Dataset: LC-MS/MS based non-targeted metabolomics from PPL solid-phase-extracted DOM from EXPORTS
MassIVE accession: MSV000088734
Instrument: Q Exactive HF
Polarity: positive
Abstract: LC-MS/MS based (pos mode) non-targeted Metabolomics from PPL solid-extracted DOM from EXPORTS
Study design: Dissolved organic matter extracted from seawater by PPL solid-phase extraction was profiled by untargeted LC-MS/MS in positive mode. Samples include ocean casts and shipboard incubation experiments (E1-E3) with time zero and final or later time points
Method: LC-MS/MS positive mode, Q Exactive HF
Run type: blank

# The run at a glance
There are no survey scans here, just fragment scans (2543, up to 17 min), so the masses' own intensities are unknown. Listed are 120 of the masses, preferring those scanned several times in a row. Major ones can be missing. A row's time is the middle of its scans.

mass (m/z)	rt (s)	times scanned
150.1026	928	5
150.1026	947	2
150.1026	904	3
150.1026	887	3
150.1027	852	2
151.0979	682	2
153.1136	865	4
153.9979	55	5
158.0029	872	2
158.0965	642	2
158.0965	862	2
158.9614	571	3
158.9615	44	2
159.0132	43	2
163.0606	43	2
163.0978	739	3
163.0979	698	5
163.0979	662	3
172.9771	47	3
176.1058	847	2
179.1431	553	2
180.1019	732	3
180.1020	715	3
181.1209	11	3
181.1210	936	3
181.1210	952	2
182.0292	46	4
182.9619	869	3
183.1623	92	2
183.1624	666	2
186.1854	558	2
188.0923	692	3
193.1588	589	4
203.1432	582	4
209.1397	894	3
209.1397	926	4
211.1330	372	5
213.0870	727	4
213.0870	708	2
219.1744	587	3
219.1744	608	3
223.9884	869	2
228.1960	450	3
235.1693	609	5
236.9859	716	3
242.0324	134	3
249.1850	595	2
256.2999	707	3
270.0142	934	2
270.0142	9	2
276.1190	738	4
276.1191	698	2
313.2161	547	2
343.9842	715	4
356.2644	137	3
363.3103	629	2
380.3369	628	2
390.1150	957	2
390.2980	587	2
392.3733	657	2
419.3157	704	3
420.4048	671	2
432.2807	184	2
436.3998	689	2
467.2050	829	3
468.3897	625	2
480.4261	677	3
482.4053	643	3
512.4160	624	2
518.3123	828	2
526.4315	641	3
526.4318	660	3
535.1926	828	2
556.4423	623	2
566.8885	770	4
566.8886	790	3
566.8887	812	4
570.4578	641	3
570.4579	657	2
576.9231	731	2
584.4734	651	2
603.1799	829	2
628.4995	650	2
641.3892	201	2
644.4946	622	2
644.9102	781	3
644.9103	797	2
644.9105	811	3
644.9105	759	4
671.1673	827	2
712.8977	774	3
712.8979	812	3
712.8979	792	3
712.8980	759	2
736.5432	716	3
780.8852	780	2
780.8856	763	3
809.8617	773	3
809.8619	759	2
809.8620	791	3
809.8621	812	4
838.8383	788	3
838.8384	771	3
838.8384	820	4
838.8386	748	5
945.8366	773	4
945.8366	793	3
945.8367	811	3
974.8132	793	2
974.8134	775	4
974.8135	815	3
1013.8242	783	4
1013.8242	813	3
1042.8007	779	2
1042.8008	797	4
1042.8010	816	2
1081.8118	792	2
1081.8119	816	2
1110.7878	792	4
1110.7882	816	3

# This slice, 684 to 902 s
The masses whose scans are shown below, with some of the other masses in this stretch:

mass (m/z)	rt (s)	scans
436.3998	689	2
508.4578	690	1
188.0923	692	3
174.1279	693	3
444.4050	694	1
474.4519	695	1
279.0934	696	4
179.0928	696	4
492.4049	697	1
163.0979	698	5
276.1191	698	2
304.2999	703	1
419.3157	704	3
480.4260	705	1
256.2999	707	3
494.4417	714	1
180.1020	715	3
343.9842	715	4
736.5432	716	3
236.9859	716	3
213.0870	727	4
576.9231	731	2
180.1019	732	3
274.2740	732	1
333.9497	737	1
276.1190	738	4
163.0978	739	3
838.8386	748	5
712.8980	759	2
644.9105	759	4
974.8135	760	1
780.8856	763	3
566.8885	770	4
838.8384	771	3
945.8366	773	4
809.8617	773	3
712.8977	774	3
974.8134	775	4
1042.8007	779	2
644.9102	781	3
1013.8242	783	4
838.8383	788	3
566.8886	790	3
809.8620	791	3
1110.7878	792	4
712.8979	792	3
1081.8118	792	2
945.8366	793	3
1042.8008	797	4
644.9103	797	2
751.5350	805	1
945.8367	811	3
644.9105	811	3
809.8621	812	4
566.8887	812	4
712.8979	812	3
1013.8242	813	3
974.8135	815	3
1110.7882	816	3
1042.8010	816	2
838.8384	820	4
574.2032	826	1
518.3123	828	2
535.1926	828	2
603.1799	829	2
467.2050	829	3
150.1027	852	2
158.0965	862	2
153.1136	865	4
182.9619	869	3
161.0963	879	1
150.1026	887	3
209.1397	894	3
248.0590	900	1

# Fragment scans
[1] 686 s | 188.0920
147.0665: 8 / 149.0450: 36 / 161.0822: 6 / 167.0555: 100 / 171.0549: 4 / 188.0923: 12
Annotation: Reads as siloxane background ion.

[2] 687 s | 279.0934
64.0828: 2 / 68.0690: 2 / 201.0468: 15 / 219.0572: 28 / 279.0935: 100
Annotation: Triphenylphosphine oxide, O=P(c1ccccc1)(c1ccccc1)c1ccccc1; C18H15OP, [M+H]+. No standard was run.

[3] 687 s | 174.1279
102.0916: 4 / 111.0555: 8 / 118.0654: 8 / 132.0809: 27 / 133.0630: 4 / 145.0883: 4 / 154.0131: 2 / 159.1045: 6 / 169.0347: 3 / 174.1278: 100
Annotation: [M+H]+ of C12H15N, probably 2,2,4-Trimethyl-1,2-dihydroquinoline, CC1=CC(C)(C)Nc2ccccc21. Likely class: Quinolines and derivatives.
Peak assignments: 118.0654 = C8H8N+ (loss of C4H8); 132.0809 = C9H10N+ (loss of C3H6); 145.0883 = C10H11N+•; 159.1045 = C11H13N+•; 174.1278 = C12H16N+ (precursor)
Possible structures for C12H15N [M+H]+ (probability): 2,2,4-Trimethyl-1,2-dihydroquinoline, CC1=CC(C)(C)Nc2ccccc21 (0.82); something else (0.18)

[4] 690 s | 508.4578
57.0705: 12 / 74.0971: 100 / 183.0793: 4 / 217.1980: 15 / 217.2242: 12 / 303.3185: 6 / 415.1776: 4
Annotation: No annotation.

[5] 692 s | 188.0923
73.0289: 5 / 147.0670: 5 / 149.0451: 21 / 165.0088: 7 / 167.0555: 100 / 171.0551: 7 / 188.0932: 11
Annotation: Reads as siloxane background ion.

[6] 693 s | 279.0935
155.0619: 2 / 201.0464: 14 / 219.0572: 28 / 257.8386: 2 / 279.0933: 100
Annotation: Triphenylphosphine oxide, O=P(c1ccccc1)(c1ccccc1)c1ccccc1; C18H15OP, [M+H]+. No standard was run.

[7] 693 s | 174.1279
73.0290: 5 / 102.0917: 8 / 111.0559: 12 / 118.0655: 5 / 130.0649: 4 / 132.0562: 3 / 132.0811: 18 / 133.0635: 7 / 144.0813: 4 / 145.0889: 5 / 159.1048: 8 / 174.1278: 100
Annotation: [M+H]+ of C12H15N, probably 2,2,4-Trimethyl-1,2-dihydroquinoline, CC1=CC(C)(C)Nc2ccccc21. Likely class: Quinolines and derivatives.
Peak assignments: 118.0655 = C8H8N+ (loss of C4H8); 130.0649 = C9H8N+ (loss of C3H8); 132.0811 = C9H10N+ (loss of C3H6); 144.0813 = C10H10N+ (loss of C2H6); 145.0889 = C10H11N+•; 159.1048 = C11H13N+•; 174.1278 = C12H16N+ (precursor)
Possible structures for C12H15N [M+H]+ (probability): 2,2,4-Trimethyl-1,2-dihydroquinoline, CC1=CC(C)(C)Nc2ccccc21 (0.81); something else (0.19)

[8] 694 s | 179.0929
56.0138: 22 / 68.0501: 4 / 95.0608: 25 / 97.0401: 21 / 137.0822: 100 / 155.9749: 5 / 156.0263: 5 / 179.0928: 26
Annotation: Tentative composition C8H11N4O+.
Peak assignments: 56.0138 = C2H2NO+; 68.0501 = C4H6N+; 95.0608 = C5H7N2+ (loss of C3H4N2O); 97.0401 = C4H5N2O+ (loss of C4H6N2); 137.0822 = C6H9N4+ (loss of C2H2O); 179.0928 = C8H11N4O+ (precursor)

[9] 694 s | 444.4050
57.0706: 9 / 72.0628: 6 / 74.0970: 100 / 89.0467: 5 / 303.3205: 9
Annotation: Tentative composition C26H54NO4+. A better scan would help confirm this.
Peak assignments: 57.0706 = C4H9+; 74.0970 = C4H12N+

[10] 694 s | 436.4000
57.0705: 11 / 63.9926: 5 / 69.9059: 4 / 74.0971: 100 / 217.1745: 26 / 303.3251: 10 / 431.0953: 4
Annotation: Composition C24H54NO5+; not identified further. Likely class: Organooxygen compounds. A better scan would help confirm this.
Peak assignments: 57.0705 = C4H9+

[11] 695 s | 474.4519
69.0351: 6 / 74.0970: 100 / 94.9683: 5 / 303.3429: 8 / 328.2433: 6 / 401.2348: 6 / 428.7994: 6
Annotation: Tentative composition C28H60NO4+. Likely class: Glycerolipids.

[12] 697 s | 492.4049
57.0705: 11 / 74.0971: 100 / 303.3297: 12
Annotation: Tentative composition C30H54NO4+. A better scan would help confirm this.
Peak assignments: 57.0705 = C4H9+

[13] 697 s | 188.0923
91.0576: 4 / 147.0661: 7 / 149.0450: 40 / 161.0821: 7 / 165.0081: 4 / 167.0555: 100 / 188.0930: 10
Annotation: Reads as siloxane background ion.

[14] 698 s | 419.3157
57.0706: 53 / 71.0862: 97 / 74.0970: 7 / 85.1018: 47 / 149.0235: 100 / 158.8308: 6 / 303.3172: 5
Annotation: C26H43O4+; most likely C26H42O4 as [M+H]+. No structure assigned. Likely class: Benzene and substituted derivatives.
Peak assignments: 57.0706 = C4H9+; 71.0862 = C5H11+; 85.1018 = C6H13+; 149.0235 = C8H5O3+

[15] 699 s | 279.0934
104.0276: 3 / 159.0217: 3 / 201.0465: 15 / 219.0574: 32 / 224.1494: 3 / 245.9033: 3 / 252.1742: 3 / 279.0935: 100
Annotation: [M+H]+ of C18H15OP; best candidate, uncertain: Triphenylphosphine oxide, O=P(c1ccccc1)(c1ccccc1)c1ccccc1.

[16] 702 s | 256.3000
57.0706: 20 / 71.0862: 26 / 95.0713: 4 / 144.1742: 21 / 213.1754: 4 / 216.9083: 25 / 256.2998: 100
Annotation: Composition C17H38N+; not identified further. Likely class: Organonitrogen compounds. A better scan would help confirm this.
Peak assignments: 57.0706 = C4H9+; 71.0862 = C5H11+; 144.1742 = C9H22N+; 256.2998 = C17H38N+ (precursor)

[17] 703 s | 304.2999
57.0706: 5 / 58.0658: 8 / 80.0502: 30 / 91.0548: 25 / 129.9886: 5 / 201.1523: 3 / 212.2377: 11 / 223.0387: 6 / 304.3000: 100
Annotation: [M]+ of C21H38N; a weak lead is Benzododecinium, CCCCCCCCCCCC[N+](C)(C)Cc1ccccc1 or something close to it.
Peak assignments: 57.0706 = C4H9+; 58.0658 = C3H8N+; 80.0502 = C5H6N+; 91.0548 = C7H7+; 212.2377 = C14H30N+ (loss of C7H8); 304.3000 = C21H38N+ (precursor)

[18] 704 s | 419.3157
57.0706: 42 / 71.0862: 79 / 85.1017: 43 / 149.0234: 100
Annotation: C26H43O4+; most likely C26H42O4 as [M+H]+. No structure assigned. Likely class: Benzene and substituted derivatives.
Peak assignments: 57.0706 = C4H9+; 71.0862 = C5H11+; 85.1017 = C6H13+; 149.0234 = C8H5O3+

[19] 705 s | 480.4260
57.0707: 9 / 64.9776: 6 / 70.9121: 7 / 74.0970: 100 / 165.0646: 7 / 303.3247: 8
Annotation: Tentative composition C26H58NO6+. Likely class: Organooxygen compounds. A better scan would help confirm this.
Peak assignments: 57.0707 = C4H9+

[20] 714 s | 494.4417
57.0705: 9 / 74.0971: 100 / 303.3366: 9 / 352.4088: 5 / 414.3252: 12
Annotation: Unassigned.

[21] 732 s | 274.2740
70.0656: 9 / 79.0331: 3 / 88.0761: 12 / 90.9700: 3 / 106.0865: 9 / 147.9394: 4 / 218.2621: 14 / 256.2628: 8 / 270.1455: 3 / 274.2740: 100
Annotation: Composition C16H36NO2+; not identified further.

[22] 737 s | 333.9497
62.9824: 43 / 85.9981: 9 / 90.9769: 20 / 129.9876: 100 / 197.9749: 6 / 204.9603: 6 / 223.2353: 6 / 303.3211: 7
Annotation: Reads as inorganic or metal-containing ion.

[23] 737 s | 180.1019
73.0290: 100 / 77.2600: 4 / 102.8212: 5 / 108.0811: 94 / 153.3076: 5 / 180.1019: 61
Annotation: Composition C10H14NO2+; not identified further.
Peak assignments: 73.0290 = C3H5O2+; 108.0811 = C7H10N+ (loss of C3H4O2); 180.1019 = C10H14NO2+ (precursor)

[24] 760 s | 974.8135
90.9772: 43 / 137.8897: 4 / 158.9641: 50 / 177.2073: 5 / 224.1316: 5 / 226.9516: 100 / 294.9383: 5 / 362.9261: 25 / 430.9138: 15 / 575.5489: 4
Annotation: Reads as salt cluster ion.

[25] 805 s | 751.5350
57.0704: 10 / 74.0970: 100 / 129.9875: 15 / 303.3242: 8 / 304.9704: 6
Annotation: No annotation.

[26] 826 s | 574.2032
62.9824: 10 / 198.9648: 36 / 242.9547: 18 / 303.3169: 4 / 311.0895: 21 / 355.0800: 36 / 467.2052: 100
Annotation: Ranked ion formulas (unconfirmed): C23H38NNaO12P+, score 0.10.

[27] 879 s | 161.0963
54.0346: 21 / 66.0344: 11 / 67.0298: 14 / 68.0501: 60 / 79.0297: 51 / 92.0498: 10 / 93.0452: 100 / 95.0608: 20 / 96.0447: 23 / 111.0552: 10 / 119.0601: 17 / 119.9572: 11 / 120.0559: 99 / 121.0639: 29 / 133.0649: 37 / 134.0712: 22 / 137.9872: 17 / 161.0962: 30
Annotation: Tentative composition C11H13O+. Some main peaks are unassigned, so the spectrum may be mixed.

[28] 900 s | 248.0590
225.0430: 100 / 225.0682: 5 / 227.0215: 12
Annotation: Reads as siloxane background ion.

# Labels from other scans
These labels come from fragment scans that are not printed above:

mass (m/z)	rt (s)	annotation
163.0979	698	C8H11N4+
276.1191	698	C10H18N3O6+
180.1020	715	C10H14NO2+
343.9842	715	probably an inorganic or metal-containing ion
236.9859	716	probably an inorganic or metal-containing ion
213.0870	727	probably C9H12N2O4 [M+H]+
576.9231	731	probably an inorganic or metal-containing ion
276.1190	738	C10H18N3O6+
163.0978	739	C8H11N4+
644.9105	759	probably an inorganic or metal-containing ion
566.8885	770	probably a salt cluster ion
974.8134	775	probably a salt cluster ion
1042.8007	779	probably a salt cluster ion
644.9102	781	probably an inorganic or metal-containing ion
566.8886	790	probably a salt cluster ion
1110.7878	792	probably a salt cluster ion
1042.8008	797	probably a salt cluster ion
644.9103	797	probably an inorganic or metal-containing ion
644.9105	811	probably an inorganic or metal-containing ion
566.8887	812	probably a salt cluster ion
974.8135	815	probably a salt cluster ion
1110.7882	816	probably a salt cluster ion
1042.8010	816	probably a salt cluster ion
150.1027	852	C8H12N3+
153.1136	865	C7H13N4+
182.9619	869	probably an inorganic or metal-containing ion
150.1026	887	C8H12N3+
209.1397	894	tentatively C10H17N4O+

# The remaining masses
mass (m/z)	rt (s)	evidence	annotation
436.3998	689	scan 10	probably C24H54NO5+, in a PEG-type series, so probably a contaminant
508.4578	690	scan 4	unknown
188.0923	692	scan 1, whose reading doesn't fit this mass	unknown
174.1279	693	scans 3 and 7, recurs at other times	likely 2,2,4-Trimethyl-1,2-dihydroquinoline, C12H15N [M+H]+, usually a lab contaminant (perhaps background, or a peak's tail)
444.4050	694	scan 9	tentatively C26H54NO4+
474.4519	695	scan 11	tentatively C28H60NO4+
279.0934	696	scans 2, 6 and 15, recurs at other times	likely Triphenylphosphine oxide, C18H15OP [M+H]+, usually a lab contaminant (perhaps background, or a peak's tail)
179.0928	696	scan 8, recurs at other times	tentatively C8H11N4O+ (perhaps background, or a peak's tail)
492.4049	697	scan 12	tentatively C30H54NO4+
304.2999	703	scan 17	tentatively Benzododecinium or an isomer, C21H38N [M]+, usually a lab contaminant
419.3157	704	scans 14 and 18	probably C26H42O4 [M+H]+
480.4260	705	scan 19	tentatively C26H58NO6+, in a PEG-type series, so probably a contaminant
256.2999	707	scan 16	probably C17H38N+
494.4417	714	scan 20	unknown
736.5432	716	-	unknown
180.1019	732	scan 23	C10H14NO2+
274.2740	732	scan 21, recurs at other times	probably C16H36NO2+ (perhaps background, or a peak's tail)
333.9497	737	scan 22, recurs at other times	probably an inorganic or metal-containing ion (perhaps background, or a peak's tail)
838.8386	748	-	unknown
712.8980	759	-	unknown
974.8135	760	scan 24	probably a salt cluster ion
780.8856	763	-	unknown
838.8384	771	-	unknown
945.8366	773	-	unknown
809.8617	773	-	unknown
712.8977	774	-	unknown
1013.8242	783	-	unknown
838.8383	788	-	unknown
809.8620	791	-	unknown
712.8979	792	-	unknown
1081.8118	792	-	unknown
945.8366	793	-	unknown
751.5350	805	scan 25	unknown
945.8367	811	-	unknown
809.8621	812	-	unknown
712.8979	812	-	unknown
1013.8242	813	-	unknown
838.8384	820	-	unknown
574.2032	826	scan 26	unknown
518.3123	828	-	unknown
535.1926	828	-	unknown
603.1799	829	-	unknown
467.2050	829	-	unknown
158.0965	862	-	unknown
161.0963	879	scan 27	tentatively C11H13O+ (the spectrum may be mixed)
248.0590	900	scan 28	probably a siloxane background ion